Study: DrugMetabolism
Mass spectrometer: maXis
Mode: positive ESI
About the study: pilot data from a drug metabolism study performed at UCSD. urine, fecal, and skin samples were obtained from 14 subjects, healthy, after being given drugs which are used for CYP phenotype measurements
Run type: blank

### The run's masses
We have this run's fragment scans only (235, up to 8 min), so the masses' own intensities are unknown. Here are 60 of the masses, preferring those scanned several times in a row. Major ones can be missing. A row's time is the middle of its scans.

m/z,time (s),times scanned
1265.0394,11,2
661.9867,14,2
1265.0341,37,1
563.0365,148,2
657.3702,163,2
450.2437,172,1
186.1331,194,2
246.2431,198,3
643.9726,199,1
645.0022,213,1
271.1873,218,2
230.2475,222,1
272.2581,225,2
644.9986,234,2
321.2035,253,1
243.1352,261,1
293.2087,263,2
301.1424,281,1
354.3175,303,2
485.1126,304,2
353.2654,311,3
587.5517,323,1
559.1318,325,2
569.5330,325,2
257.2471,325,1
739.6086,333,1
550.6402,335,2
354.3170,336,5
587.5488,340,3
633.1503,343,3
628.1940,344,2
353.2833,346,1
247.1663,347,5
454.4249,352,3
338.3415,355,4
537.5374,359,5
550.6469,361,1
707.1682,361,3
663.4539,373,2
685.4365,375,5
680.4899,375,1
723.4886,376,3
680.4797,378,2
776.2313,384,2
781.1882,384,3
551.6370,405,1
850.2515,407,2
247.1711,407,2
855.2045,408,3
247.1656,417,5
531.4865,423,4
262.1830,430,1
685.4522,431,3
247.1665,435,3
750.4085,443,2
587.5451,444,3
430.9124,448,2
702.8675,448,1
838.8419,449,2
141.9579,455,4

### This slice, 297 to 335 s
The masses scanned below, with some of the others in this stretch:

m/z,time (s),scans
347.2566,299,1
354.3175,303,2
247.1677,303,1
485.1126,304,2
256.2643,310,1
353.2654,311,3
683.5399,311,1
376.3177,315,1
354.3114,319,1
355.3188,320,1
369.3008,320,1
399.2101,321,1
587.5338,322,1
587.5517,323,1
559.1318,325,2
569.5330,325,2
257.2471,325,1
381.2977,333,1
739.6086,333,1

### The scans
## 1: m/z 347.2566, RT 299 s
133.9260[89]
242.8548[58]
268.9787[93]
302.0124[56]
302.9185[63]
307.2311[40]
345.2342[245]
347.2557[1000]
Tentative composition C22H35O3+. Another ion of the same compound would help confirm this.

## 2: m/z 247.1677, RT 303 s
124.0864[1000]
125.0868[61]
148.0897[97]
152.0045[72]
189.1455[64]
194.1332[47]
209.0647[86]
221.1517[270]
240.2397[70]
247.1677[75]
Tentative composition C12H19N6+. This scan alone may not settle the call.
Fragment ions: 247.1677 = C12H19N6+ (precursor); 221.1517 = C10H17N6+ loss of C2H2; 124.0864 = C6H10N3+

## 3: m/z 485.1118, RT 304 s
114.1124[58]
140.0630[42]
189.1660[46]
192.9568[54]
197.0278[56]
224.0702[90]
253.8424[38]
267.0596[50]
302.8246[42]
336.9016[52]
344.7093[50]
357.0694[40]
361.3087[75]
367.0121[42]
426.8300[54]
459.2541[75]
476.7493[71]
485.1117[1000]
Tentative composition C23H21F3N2NaO3S+. Another ion of the same compound would help confirm this.

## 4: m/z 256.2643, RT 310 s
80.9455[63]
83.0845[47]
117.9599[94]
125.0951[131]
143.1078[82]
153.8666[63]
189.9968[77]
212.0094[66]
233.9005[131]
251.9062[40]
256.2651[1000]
Tentative composition C16H34NO+. This scan alone may not settle the call.

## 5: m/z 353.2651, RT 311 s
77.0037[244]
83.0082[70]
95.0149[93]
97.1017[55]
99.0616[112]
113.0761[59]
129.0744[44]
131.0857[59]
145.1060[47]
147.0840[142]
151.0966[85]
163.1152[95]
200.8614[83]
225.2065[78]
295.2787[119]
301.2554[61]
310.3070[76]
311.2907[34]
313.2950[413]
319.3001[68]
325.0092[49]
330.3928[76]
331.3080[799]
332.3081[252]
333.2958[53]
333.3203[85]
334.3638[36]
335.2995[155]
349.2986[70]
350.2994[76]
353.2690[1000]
Fragments with one fitting formula: 131.0857 C10H11+, 97.1017 C7H13+.

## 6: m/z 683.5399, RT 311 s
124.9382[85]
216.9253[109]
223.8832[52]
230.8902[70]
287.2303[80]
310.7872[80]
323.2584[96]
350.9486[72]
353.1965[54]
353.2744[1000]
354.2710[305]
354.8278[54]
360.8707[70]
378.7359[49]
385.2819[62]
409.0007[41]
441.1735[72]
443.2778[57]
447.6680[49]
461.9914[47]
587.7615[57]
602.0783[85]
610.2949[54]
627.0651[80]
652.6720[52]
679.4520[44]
Tentative composition C38H76NaO8+. This scan alone may not settle the call. Much of the strong signal is not assigned to this ion.

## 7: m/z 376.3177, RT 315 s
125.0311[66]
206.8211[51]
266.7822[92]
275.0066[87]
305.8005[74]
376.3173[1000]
Tentative composition C24H42NO2+. This scan alone may not settle the call.

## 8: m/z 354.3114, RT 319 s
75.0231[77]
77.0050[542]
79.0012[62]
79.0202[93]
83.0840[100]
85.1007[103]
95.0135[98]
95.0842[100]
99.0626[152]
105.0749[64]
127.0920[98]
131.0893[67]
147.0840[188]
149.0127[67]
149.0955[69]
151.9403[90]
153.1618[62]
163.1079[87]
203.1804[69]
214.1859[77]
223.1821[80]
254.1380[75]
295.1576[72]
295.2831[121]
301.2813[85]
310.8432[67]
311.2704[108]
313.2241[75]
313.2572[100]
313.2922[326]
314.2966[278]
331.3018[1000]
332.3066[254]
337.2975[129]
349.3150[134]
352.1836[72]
Fragments with one fitting formula: 153.1618 C11H21+, 85.1007 C6H13+, 83.0840 C6H11+.

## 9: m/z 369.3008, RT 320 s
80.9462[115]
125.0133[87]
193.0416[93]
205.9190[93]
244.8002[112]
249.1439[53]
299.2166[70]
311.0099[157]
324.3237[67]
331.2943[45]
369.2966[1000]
Tentative composition C20H42NaO4+. Another ion of the same compound would help confirm this.

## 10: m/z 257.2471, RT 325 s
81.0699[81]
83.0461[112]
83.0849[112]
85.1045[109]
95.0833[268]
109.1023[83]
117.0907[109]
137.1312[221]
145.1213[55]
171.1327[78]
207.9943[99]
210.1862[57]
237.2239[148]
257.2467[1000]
Likely formula C16H32O2 ([M+H]+, ion C16H33O2+).

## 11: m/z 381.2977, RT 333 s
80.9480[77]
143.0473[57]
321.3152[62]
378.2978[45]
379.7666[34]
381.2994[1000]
The ion is C21H42NaO4+. Another ion of the same compound would help confirm this.

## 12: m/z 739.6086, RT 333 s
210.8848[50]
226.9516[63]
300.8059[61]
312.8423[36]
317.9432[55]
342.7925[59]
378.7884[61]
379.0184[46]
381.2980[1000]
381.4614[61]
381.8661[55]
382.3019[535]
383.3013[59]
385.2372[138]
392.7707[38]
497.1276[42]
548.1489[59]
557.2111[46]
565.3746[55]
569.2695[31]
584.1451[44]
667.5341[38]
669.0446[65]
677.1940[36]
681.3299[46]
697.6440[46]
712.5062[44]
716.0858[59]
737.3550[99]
The ion is C42H84NaO8+. This scan alone may not settle the call.

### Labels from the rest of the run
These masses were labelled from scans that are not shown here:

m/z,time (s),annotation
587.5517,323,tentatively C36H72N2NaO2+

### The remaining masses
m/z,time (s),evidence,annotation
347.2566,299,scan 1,tentatively C22H35O3+
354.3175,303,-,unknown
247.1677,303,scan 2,tentatively C12H19N6+
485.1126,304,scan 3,tentatively C23H21F3N2NaO3S+
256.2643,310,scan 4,tentatively C16H34NO+
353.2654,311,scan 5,unknown
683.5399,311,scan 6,tentatively C38H76NaO8+ (the spectrum may be mixed)
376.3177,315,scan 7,tentatively C24H42NO2+
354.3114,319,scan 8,unknown
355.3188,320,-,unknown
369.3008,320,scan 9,tentatively C20H42NaO4+
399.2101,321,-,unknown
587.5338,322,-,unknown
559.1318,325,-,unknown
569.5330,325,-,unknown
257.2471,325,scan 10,probably C16H32O2 [M+H]+
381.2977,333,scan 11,probably C21H42NaO4+
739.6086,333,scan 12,probably C42H84NaO8+